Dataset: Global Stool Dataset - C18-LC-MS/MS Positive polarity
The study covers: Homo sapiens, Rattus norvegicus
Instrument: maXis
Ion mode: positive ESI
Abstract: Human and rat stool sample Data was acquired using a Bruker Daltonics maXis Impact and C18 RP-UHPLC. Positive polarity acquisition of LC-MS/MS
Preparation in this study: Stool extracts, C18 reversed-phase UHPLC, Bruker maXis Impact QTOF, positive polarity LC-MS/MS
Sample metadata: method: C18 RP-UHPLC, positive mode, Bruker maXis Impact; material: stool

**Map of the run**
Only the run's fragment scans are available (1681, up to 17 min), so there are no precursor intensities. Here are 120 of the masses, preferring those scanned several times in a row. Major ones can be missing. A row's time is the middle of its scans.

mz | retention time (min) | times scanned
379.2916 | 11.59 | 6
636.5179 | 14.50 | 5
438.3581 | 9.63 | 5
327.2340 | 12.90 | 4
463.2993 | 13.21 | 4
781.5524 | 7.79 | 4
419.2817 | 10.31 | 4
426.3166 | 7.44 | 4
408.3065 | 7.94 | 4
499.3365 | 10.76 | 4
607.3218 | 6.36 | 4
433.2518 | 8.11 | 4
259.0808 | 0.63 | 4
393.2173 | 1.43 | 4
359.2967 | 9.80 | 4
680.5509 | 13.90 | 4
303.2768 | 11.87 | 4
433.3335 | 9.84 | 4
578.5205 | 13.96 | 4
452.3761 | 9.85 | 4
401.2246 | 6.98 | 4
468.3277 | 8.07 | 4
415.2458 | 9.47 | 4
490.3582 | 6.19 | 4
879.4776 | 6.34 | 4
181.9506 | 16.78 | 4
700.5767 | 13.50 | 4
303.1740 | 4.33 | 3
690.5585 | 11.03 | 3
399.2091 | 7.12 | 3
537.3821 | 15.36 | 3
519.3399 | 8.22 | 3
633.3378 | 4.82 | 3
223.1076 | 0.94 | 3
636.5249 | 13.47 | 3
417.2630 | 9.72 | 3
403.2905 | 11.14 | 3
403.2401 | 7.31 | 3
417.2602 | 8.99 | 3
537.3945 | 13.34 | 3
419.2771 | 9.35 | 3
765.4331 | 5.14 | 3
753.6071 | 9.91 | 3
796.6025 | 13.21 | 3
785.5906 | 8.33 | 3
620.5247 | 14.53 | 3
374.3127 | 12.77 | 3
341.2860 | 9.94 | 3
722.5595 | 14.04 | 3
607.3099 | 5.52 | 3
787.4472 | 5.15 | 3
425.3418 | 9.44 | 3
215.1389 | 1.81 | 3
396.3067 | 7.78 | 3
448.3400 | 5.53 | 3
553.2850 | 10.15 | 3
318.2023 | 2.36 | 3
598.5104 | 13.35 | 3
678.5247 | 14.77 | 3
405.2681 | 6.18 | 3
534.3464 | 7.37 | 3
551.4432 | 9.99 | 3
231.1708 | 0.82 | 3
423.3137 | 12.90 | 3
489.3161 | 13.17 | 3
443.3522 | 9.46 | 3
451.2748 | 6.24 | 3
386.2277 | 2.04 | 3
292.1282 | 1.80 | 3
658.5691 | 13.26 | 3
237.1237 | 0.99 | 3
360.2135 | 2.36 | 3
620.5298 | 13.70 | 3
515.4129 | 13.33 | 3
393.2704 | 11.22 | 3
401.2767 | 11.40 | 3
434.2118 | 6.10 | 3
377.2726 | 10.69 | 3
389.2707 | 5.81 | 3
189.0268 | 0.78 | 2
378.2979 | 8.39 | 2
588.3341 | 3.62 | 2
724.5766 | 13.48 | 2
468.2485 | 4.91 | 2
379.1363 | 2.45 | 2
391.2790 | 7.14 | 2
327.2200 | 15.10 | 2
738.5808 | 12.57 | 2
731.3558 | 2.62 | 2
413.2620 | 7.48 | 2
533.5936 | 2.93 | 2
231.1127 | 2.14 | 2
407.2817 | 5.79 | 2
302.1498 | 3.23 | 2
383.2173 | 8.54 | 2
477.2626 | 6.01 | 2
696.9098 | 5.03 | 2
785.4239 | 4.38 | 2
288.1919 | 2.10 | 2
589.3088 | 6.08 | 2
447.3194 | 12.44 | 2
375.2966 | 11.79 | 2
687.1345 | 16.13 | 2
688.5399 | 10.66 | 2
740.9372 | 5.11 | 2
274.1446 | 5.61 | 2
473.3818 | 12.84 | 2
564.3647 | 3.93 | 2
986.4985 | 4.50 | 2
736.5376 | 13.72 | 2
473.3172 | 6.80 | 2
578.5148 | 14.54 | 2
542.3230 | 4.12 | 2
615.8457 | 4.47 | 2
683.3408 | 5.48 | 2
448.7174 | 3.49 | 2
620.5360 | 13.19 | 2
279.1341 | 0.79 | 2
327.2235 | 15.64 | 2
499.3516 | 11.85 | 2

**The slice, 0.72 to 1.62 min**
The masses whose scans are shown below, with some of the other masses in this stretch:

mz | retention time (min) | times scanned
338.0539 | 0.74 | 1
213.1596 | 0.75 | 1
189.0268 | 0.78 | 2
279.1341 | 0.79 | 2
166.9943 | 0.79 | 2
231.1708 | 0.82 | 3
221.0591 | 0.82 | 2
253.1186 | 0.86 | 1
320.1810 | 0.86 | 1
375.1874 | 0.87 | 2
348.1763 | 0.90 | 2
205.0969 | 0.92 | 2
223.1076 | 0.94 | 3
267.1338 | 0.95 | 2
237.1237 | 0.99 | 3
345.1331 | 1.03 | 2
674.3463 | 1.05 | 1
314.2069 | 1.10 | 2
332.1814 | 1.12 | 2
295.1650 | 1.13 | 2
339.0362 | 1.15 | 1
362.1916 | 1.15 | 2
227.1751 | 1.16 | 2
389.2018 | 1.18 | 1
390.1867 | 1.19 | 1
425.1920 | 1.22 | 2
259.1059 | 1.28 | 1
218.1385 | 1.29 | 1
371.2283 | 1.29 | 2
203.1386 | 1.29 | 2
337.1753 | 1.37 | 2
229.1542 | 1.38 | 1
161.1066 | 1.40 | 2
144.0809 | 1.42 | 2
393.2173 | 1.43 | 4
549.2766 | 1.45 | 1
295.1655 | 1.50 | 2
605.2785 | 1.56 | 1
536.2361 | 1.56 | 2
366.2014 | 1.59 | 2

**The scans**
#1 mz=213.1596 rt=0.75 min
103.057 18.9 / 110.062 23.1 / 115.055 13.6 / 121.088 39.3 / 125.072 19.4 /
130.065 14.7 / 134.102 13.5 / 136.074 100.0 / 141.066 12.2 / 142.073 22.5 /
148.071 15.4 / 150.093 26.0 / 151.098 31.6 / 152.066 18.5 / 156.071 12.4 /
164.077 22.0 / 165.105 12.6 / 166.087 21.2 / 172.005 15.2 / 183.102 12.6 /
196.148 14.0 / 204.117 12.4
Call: Tentative composition C11H21N2O2+. This scan alone may not settle the call. Much of the strong signal is not assigned to this ion.

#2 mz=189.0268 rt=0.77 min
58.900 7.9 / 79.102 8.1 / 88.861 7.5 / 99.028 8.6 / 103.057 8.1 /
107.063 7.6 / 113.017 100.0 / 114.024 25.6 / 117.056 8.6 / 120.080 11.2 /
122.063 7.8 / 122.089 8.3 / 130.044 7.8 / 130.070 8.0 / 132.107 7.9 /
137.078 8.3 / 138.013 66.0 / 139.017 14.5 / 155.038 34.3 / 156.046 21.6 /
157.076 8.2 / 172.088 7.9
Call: Tentative composition C5H9N4S2+. Confidence 0.54.
Peak assignments:
  113.017: C4H5N2S+
  130.044: C4H8N3S+
  138.013: C5H4N3S+
  155.038: C5H7N4S+
Structure candidates for C5H8N4S2 [M+H]+, most likely first:
  2-[4-(sulfanylmethyl)-1,3-thiazol-2-yl]guanidine, NC(N)=Nc1nc(CS)cs1 (0.40)
  something else (0.60)

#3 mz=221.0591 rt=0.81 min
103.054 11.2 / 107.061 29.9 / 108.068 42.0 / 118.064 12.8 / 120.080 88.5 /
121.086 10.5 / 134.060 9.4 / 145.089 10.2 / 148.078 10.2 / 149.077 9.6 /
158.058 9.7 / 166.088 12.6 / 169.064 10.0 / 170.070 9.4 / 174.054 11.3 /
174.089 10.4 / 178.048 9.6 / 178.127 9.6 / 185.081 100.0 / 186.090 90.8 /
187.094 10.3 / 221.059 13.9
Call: Tentative composition C10H10ClN4+. Confidence 0.74.
Peak assignments:
  103.054: C8H7+
  107.061: C6H7N2+
  118.064: C8H8N+
  120.080: C8H10N+
  170.070: C10H8N3+
  185.081: C10H9N4+
  221.059: C10H10ClN4+ precursor
Structure candidates for C10H9ClN4 [M+H]+, most likely first:
  4-N-(6-chloropyridazin-3-yl)benzene-1,4-diamine, Nc1ccc(Nc2ccc(Cl)nn2)cc1 (0.11)
  Nc1ccc(Nc2nccc(Cl)n2)cc1 (in silico) (0.05)
  something else (0.84)

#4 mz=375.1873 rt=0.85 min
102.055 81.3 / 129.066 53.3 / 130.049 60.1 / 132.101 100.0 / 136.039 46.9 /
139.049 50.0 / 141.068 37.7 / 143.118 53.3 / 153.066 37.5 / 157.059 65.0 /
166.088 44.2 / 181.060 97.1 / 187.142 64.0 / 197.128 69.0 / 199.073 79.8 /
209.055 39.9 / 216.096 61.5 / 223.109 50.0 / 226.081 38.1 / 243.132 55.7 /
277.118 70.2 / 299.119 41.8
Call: Likely formula C15H26N4O7 ([M+H]+, ion C15H27N4O7+). This scan alone may not settle the call. Confidence 0.86.
Peak assignments:
  102.055: C4H8NO2+
  129.066: C5H9N2O2+
  130.049: C5H8NO3+
  132.101: C6H14NO2+
  136.039: C7H6NO2+
  139.049: C6H7N2O2+
  141.068: C11H9+
  143.118: C7H15N2O+
  153.066: C7H9N2O2+
  166.088: C9H12NO2+
  181.060: C8H9N2O3+
  187.142: C9H19N2O2+
  197.128: C10H17N2O2+
  199.073: C8H11N2O4+
  216.096: C8H14N3O4+
  223.109: C11H15N2O3+
  226.081: C9H12N3O4+
  277.118: C14H17N2O4+
Structure candidates for C15H26N4O7 [M+H]+, most likely first:
  Asn-Glu-Leu, CC(C)CC(NC(=O)C(CCC(=O)O)NC(=O)C(N)CC(N)=O)C(=O)O (0.11)
  Asn-Glu-Ile, CCC(C)C(NC(=O)C(CCC(=O)O)NC(=O)C(N)CC(N)=O)C(=O)O (0.07)
  something else (0.82)

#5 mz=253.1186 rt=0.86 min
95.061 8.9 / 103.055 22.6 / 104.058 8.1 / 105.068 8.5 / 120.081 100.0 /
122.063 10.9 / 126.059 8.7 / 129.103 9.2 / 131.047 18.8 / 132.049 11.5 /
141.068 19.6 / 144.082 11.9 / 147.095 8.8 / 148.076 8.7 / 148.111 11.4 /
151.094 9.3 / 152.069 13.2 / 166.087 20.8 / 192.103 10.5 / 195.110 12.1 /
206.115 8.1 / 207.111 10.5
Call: Tentative composition C12H17N2O4+. Confidence 0.57.
Peak assignments:
  95.061: C5H7N2+
  103.055: C8H7+
  105.068: C8H9+
  120.081: C8H10N+
  129.103: C6H13N2O+
  131.047: C9H7O+
  141.068: C6H9N2O2+
  144.082: C10H10N+
  148.076: C9H10NO+
  148.111: C10H14N+
  152.069: C8H10NO2+
  166.087: C9H12NO2+
  192.103: C11H14NO2+
  207.111: C11H15N2O2+
Structure candidates for C12H16N2O4 [M+H]+, most likely first:
  Ser-phe, NC(CO)C(=O)NC(Cc1ccccc1)C(=O)O (0.15)
  H-Phe-Ser-OH, NC(Cc1ccccc1)C(=O)NC(CO)C(=O)O (0.06)
  something else (0.79)

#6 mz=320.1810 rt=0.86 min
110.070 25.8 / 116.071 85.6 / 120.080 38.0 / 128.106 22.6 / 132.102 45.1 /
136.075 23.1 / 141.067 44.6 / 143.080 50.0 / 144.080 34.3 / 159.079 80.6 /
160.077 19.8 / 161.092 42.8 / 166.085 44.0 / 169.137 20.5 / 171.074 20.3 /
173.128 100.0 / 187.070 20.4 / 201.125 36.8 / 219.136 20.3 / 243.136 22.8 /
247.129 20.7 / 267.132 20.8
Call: Tentative composition C13H26N3O6+. This spectrum alone may not be enough to confirm it. Confidence 0.59.
Peak assignments:
  110.070: C5H8N3+
  116.071: C5H10NO2+
  120.080: C8H10N+
  128.106: C7H14NO+
  132.102: C6H14NO2+
  136.075: C8H10NO+
  141.067: C6H9N2O2+
  143.080: C6H11N2O2+
  144.080: C10H10N+
  160.077: C10H10NO+
  161.092: C6H13N2O3+
  166.085: C9H12NO2+
  173.128: C8H17N2O2+
  187.070: C7H11N2O4+
  201.125: C9H17N2O3+
  243.136: C11H19N2O4+
  247.129: C10H19N2O5+
  267.132: C13H19N2O4+

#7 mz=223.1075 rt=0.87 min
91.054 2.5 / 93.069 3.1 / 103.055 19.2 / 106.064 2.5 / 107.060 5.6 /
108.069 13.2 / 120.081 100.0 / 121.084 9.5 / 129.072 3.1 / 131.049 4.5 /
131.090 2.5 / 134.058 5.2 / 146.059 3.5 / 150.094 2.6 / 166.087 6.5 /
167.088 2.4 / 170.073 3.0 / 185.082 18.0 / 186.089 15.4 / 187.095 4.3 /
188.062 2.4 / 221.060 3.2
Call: Likely Glycyl-phenylalanine, NCC(=O)NC(Cc1ccccc1)C(=O)O or a close isomer (C11H14N2O3, [M+H]+). Confidence 0.70. Class: Carboxylic acids and derivatives.
Peak assignments:
  103.055: C8H7+
  107.060: C6H7N2+
  120.081: C8H10N+
  131.049: C9H7O+
  166.087: C9H12NO2+

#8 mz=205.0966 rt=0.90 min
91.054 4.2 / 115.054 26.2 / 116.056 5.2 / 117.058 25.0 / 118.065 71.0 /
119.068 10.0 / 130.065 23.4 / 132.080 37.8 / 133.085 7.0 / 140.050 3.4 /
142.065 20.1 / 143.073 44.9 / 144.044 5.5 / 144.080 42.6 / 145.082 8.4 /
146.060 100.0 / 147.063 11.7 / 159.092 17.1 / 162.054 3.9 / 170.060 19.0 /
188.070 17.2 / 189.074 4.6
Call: Likely Tryptophan, NC(Cc1c[nH]c2ccccc12)C(=O)O (C11H12N2O2, [M+H]+). Confidence 0.72.
Peak assignments:
  91.054: C7H7+
  115.054: C9H7+
  118.065: C8H8N+ (piece *c1c[nH]c2ccccc12)
  130.065: C9H8N+ indolylmethyl (quinolinium)
  132.080: C9H10N+ (piece *Cc1c[nH]c2ccccc12)
  142.065: C10H8N+
  144.044: C9H6NO+
  144.080: C10H10N+
  146.060: C9H8NO+
  159.092: C10H11N2+ tryptophan immonium
  170.060: C11H8NO+
  188.070: C11H10NO2+
Structure candidates for C11H12N2O2 [M+H]+, most likely first:
  Tryptophan, NC(Cc1c[nH]c2ccccc12)C(=O)O (0.72)
  something else (0.28)

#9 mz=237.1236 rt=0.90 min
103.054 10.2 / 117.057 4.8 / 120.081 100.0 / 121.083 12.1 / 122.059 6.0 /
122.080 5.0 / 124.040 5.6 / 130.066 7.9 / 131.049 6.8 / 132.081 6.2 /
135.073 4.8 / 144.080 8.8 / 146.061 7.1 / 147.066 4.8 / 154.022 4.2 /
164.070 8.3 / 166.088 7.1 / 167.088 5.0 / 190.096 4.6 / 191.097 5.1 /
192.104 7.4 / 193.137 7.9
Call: Likely formula C12H16N2O3 ([M+H]+, ion C12H17N2O3+). Confidence 0.79.
Peak assignments:
  103.054: C8H7+
  120.081: C8H10N+
  122.059: C7H8NO+
  122.080: C4H12NO3+
  124.040: C6H6NO2+
  130.066: C9H8N+
  131.049: C9H7O+
  132.081: C9H10N+
  144.080: C10H10N+
  146.061: C9H8NO+
  164.070: C9H10NO2+
  192.104: C11H14NO2+
Structure candidates for C12H16N2O3 [M+H]+, most likely first:
  beta-Ala-Phe, NCCC(=O)NC(Cc1ccccc1)C(=O)O (0.40)
  2-(ethylcarbamoylamino)-3-phenylpropanoic acid, CCNC(=O)NC(Cc1ccccc1)C(=O)O (0.03)
  something else (0.57)

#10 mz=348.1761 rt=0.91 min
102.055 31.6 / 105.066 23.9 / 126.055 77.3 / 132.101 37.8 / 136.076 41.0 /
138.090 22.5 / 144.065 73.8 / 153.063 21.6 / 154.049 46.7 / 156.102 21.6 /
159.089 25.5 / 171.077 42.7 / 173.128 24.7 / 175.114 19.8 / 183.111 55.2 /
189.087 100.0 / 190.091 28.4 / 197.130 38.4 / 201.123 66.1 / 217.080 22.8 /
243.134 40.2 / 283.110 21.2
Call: Likely formula C14H25N3O7 ([M+H]+, ion C14H26N3O7+). Confidence 0.92.
Peak assignments:
  102.055: C4H8NO2+
  105.066: C3H9N2O2+
  126.055: C6H8NO2+
  132.101: C6H14NO2+
  136.076: C8H10NO+
  138.090: C8H12NO+
  144.065: C6H10NO3+
  154.049: C7H8NO3+
  156.102: C8H14NO2+
  171.077: C7H11N2O3+
  173.128: C8H17N2O2+
  183.111: C9H15N2O2+
  189.087: C7H13N2O4+
  197.130: C10H17N2O2+
  201.123: C9H17N2O3+
  217.080: C8H13N2O5+
  243.134: C11H19N2O4+
Structure candidates for C14H25N3O7 [M+H]+, most likely first:
  Ser-Glu-Leu, CC(C)CC(NC(=O)C(CCC(=O)O)NC(=O)C(N)CO)C(=O)O (0.12)
  Ser-Glu-Ile, CCC(C)C(NC(=O)C(CCC(=O)O)NC(=O)C(N)CO)C(=O)O (0.10)
  something else (0.78)

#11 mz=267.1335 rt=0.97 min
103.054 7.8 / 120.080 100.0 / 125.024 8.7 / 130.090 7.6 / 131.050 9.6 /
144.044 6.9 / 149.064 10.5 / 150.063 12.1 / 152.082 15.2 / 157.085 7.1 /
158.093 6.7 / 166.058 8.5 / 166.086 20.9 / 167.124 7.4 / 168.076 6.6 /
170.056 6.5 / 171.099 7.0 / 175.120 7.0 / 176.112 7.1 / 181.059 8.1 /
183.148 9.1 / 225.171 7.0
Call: Tentative composition C13H19N2O4+. This scan alone may not settle the call. Confidence 0.72.
Peak assignments:
  103.054: C8H7+
  120.080: C8H10N+
  125.024: C6H5O3+
  131.050: C9H7O+
  144.044: C9H6NO+
  157.085: C8H13O3+
  166.086: C9H12NO2+
  181.059: C8H9N2O3+
  183.148: C10H19N2O+

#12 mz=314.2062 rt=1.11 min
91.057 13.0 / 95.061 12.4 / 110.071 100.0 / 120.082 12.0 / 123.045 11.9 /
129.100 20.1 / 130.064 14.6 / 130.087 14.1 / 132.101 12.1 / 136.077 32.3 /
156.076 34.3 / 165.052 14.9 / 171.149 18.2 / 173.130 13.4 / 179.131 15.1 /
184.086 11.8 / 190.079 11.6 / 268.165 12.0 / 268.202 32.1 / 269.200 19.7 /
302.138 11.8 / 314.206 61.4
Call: Tentative composition C15H28N3O4+. This scan alone may not settle the call. Confidence 0.69.
Peak assignments:
  95.061: C5H7N2+
  110.071: C5H8N3+
  120.082: C8H10N+
  123.045: C7H7O2+
  130.064: C9H8N+
  130.087: C6H12NO2+
  132.101: C6H14NO2+
  136.077: C8H10NO+
  156.076: C6H10N3O2+
  171.149: C9H19N2O+
  173.130: C8H17N2O2+
  268.165: C13H22N3O3+
  268.202: C14H26N3O2+
  314.206: C15H28N3O4+ precursor

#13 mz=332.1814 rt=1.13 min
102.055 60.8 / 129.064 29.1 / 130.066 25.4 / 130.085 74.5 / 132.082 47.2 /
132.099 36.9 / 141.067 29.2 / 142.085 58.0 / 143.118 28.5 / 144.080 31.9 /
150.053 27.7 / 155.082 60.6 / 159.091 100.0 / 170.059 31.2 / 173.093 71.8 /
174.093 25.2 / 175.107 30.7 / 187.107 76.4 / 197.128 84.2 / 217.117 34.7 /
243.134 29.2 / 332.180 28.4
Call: Likely formula C14H25N3O6 ([M+H]+, ion C14H26N3O6+). This scan alone may not settle the call. Confidence 0.86.
Peak assignments:
  102.055: C4H8NO2+
  129.064: C5H9N2O2+
  130.066: C9H8N+
  130.085: C6H12NO2+
  132.082: C9H10N+
  141.067: C6H9N2O2+
  142.085: C7H12NO2+
  143.118: C7H15N2O+
  144.080: C10H10N+
  155.082: C7H11N2O2+
  159.091: C10H11N2+
  170.059: C11H8NO+
  173.093: C7H13N2O3+
  175.107: C7H15N2O3+
  187.107: C8H15N2O3+
  197.128: C10H17N2O2+
  217.117: C9H17N2O4+
  243.134: C11H19N2O4+
  332.180: C14H26N3O6+ precursor

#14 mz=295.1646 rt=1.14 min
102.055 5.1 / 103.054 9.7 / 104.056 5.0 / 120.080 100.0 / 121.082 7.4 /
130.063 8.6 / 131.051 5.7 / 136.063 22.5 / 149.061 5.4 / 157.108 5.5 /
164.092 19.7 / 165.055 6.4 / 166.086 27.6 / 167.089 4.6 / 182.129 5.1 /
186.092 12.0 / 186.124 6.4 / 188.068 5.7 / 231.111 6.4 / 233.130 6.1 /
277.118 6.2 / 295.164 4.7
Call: Tentative composition C15H23N2O4+. This scan alone may not settle the call. Confidence 0.66.
Peak assignments:
  102.055: C4H8NO2+
  103.054: C8H7+
  120.080: C8H10N+
  131.051: C9H7O+
  149.061: C9H9O2+
  164.092: C6H14NO4+
  165.055: C9H9O3+
  166.086: C9H12NO2+
  186.092: C12H12NO+
  231.111: C13H15N2O2+
  233.130: C13H17N2O2+
  295.164: C15H23N2O4+ precursor

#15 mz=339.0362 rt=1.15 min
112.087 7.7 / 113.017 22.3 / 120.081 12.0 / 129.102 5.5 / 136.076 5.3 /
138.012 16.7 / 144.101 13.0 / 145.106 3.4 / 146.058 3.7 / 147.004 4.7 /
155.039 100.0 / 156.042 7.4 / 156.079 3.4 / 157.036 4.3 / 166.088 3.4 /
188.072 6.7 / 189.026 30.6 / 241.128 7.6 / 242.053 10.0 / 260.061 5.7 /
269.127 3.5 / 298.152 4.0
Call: Likely NC(N)=Nc1nc(CSCCC(=O)NS(N)(=O)=O)cs1 (C8H14N6O3S3, [M+H]+). Confidence 0.80. Class: Azoles.
Peak assignments:
  112.087: C5H10N3+
  113.017: C4H5N2S+
  129.102: C6H13N2O+
  138.012: C5H4N3S+
  147.004: C4H7N2S2+
  155.039: C5H7N4S+ (piece *Cc1csc(N=C(N)N)n1)
  157.036: C4H5N4O3+
  189.026: C5H9N4S2+ (piece *SCc1csc(N=C(N)N)n1)
  242.053: C8H12N5S2+
  260.061: C8H14N5OS2+ (piece *NC(=O)CCSCc1csc(N=C(N)N)n1)
Structure candidates for C8H14N6O3S3 [M+H]+, most likely first:
  NC(N)=Nc1nc(CSCCC(=O)NS(N)(=O)=O)cs1 (0.80)
  something else (0.20)

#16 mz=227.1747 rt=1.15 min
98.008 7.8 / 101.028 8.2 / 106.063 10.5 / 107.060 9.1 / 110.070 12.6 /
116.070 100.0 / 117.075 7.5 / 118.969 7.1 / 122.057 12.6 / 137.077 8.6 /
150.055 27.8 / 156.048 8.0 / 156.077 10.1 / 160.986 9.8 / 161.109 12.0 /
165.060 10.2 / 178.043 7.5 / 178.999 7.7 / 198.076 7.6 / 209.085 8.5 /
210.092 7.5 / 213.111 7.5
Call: Likely formula C12H22N2O2 ([M+H]+, ion C12H23N2O2+). This scan alone may not settle the call. Confidence 0.71.
Peak assignments:
  106.063: C7H8N+
  107.060: C6H7N2+
  116.070: C5H10NO2+
  161.109: C10H13N2+

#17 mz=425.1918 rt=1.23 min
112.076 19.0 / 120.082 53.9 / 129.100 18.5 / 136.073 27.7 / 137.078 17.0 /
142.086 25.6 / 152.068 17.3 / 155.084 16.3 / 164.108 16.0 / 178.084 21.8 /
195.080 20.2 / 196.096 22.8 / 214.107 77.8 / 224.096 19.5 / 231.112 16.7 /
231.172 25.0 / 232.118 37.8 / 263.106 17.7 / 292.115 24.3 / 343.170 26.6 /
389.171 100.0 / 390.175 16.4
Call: Likely formula C20H28N2O8 ([M+H]+, ion C20H29N2O8+). This scan alone may not settle the call. Confidence 0.79.
Peak assignments:
  112.076: C6H10NO+
  120.082: C8H10N+
  142.086: C7H12NO2+
  155.084: C12H11+
  164.108: C10H14NO+
  195.080: C14H11O+
  196.096: C10H14NO3+
  214.107: C10H16NO4+
  231.112: C13H15N2O2+
  232.118: C10H18NO5+
  263.106: C18H15O2+
  389.171: C20H25N2O6+
Structure candidates for C20H28N2O8 [M+H]+, most likely first:
  O=C(O)C(Cc1ccccc1)NC(=O)C1CCCN1CC(=O)C(O)C(O)C(O)CO (in silico) (0.13)
  O=C(O)C(Cc1ccccc1)NC(=O)C1CCCN1CC1(O)OC(CO)C(O)C1O (in silico) (0.04)
  something else (0.83)

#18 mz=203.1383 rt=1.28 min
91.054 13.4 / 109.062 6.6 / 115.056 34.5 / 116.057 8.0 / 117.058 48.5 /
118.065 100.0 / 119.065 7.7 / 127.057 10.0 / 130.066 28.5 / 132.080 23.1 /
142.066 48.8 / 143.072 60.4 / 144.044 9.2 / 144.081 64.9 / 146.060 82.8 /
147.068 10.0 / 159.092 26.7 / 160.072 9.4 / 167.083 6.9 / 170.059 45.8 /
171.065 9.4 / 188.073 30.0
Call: Tentatively Ala-Leu, CC(C)CC(NC(=O)C(C)N)C(=O)O or a related isomer (C9H18N2O3, [M+H]+). Much of the strong signal is not assigned to this ion.

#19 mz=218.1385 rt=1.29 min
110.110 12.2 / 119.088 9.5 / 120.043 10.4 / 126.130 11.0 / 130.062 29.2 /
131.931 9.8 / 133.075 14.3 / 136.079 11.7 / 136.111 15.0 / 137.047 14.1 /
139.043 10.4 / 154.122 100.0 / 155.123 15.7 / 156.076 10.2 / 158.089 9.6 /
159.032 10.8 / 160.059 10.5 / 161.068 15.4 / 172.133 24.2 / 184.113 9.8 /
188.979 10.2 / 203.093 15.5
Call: Tentative composition C10H20NO4+. Confidence 0.62.
Peak assignments:
  126.130: C8H16N+
  136.111: C9H14N+
  154.122: C9H16NO+
  160.059: C6H10NO4+
  172.133: C9H18NO2+

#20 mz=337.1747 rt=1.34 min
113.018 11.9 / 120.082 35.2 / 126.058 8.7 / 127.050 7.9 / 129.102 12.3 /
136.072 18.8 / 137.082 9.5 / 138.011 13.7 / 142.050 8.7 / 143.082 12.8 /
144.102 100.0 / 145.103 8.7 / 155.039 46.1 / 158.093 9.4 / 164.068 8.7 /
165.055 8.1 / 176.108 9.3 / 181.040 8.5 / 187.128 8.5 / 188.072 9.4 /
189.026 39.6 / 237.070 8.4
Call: Tentative composition C17H25N2O5+. This spectrum alone may not be enough to confirm it. Confidence 0.53.
Peak assignments:
  120.082: C8H10N+
  127.050: C5H7N2O2+
  129.102: C6H13N2O+
  137.082: C5H13O4+
  142.050: C6H8NO3+
  143.082: C6H11N2O2+
  144.102: C7H14NO2+
  165.055: C9H9O3+
  176.108: C11H14NO+
  188.072: C11H10NO2+

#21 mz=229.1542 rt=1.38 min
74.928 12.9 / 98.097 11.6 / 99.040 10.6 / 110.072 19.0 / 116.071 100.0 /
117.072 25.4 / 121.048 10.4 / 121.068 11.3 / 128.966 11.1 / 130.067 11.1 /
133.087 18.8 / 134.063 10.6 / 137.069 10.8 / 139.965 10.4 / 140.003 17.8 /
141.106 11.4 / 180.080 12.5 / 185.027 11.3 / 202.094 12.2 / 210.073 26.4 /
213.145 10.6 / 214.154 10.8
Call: Tentative composition C11H21N2O3+. This scan alone may not settle the call. Much of the strong signal is not assigned to this ion.

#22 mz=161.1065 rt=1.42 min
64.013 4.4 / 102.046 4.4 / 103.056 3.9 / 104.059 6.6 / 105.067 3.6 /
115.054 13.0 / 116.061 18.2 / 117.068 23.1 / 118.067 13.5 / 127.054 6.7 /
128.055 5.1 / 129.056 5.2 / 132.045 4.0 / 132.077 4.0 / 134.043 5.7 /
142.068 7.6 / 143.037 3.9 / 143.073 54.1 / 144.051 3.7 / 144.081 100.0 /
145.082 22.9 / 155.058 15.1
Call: Likely Tryptamine, NCCc1c[nH]c2ccccc12 (C10H12N2, [M+H]+). Confidence 0.78. Class: Indoles and derivatives. This scan alone may not settle the call.
Peak assignments:
  115.054: C9H7+
  117.068: C9H9+
  118.067: C8H8N+
  144.081: C10H10N+
Structure candidates for C10H12N2 [M+H]+, most likely first:
  Tryptamine, NCCc1c[nH]c2ccccc12 (0.78)
  something else (0.22)

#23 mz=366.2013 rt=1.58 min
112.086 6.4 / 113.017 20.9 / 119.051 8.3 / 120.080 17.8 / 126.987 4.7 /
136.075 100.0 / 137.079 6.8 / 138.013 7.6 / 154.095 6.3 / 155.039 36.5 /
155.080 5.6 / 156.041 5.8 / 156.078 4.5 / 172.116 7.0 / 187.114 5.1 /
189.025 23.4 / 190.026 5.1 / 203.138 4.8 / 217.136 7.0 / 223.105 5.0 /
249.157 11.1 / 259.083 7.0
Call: Likely formula C18H27N3O5 ([M+H]+, ion C18H28N3O5+). Confidence 0.76.
Peak assignments:
  112.086: C5H10N3+
  119.051: C8H7O+
  120.080: C8H10N+
  136.075: C8H10NO+
  155.080: C7H11N2O2+
  203.138: C9H19N2O3+
  217.136: C13H17N2O+
Structure candidates for C18H27N3O5 [M+H]+, most likely first:
  Tyr-Leu-Ala, CC(C)CC(NC(=O)C(N)Cc1ccc(O)cc1)C(=O)NC(C)C(=O)O (0.15)
  Tyr-Ala-Leu, CC(C)CC(NC(=O)C(C)NC(=O)C(N)Cc1ccc(O)cc1)C(=O)O (0.15)
  Tyr-Ile-Ala, CCC(C)C(NC(=O)C(N)Cc1ccc(O)cc1)C(=O)NC(C)C(=O)O (0.12)
  Tyr-Ala-Ile, CCC(C)C(NC(=O)C(C)NC(=O)C(N)Cc1ccc(O)cc1)C(=O)O (0.09)
  Leu-Tyr-Ala, CC(C)CC(N)C(=O)NC(Cc1ccc(O)cc1)C(=O)NC(C)C(=O)O (0.06)
  something else (0.43)

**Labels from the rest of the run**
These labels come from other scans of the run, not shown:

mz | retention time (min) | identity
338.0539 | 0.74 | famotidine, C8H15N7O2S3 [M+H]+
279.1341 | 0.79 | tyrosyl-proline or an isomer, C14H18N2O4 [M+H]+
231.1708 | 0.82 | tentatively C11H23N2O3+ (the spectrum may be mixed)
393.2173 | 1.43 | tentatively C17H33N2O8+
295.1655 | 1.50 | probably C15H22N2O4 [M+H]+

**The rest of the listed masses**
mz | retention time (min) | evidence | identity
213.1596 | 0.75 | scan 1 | tentatively C11H21N2O2+ (the spectrum may be mixed)
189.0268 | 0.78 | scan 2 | tentatively C5H9N4S2+
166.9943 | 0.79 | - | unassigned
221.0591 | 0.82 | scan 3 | tentatively C10H10ClN4+
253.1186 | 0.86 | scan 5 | tentatively C12H17N2O4+
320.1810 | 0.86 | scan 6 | tentatively C13H26N3O6+
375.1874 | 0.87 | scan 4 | probably C15H26N4O7 [M+H]+
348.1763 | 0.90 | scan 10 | probably C14H25N3O7 [M+H]+
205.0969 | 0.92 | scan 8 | likely Tryptophan, C11H12N2O2 [M+H]+
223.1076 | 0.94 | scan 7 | likely Glycyl-phenylalanine or an isomer, C11H14N2O3 [M+H]+
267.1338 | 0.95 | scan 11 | tentatively C13H19N2O4+
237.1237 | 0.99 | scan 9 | probably C12H16N2O3 [M+H]+
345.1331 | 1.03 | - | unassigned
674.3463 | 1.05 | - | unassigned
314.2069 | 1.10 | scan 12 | tentatively C15H28N3O4+
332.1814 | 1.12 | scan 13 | probably C14H25N3O6 [M+H]+
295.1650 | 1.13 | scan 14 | tentatively C15H23N2O4+
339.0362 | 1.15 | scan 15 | likely NC(N)=Nc1nc(CSCCC(=O)NS(N)(=O)=O)cs1, C8H14N6O3S3 [M+H]+
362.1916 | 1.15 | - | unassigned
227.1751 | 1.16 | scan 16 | probably C12H22N2O2 [M+H]+
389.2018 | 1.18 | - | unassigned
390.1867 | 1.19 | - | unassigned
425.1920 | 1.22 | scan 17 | probably C20H28N2O8 [M+H]+
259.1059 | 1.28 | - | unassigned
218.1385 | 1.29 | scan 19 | tentatively C10H20NO4+
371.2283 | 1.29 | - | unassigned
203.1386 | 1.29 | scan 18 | tentatively Ala-Leu or an isomer, C9H18N2O3 [M+H]+ (the spectrum may be mixed)
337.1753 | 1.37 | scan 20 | tentatively C17H25N2O5+
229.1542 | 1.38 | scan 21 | tentatively C11H21N2O3+ (the spectrum may be mixed)
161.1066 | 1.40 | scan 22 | likely Tryptamine, C10H12N2 [M+H]+
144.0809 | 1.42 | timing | probably [M+H-NH3]+ of the molecule that gives 161.1066 (likely Tryptamine)
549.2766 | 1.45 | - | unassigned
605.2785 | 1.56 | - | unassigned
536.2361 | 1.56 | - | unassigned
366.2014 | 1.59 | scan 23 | probably C18H27N3O5 [M+H]+

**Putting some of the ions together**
- At 1.40 min, 2 masses probably come from one molecule, likely Tryptamine (C10H12N2): 161.1066 [M+H]+ and 144.0809 [M+H-NH3]+.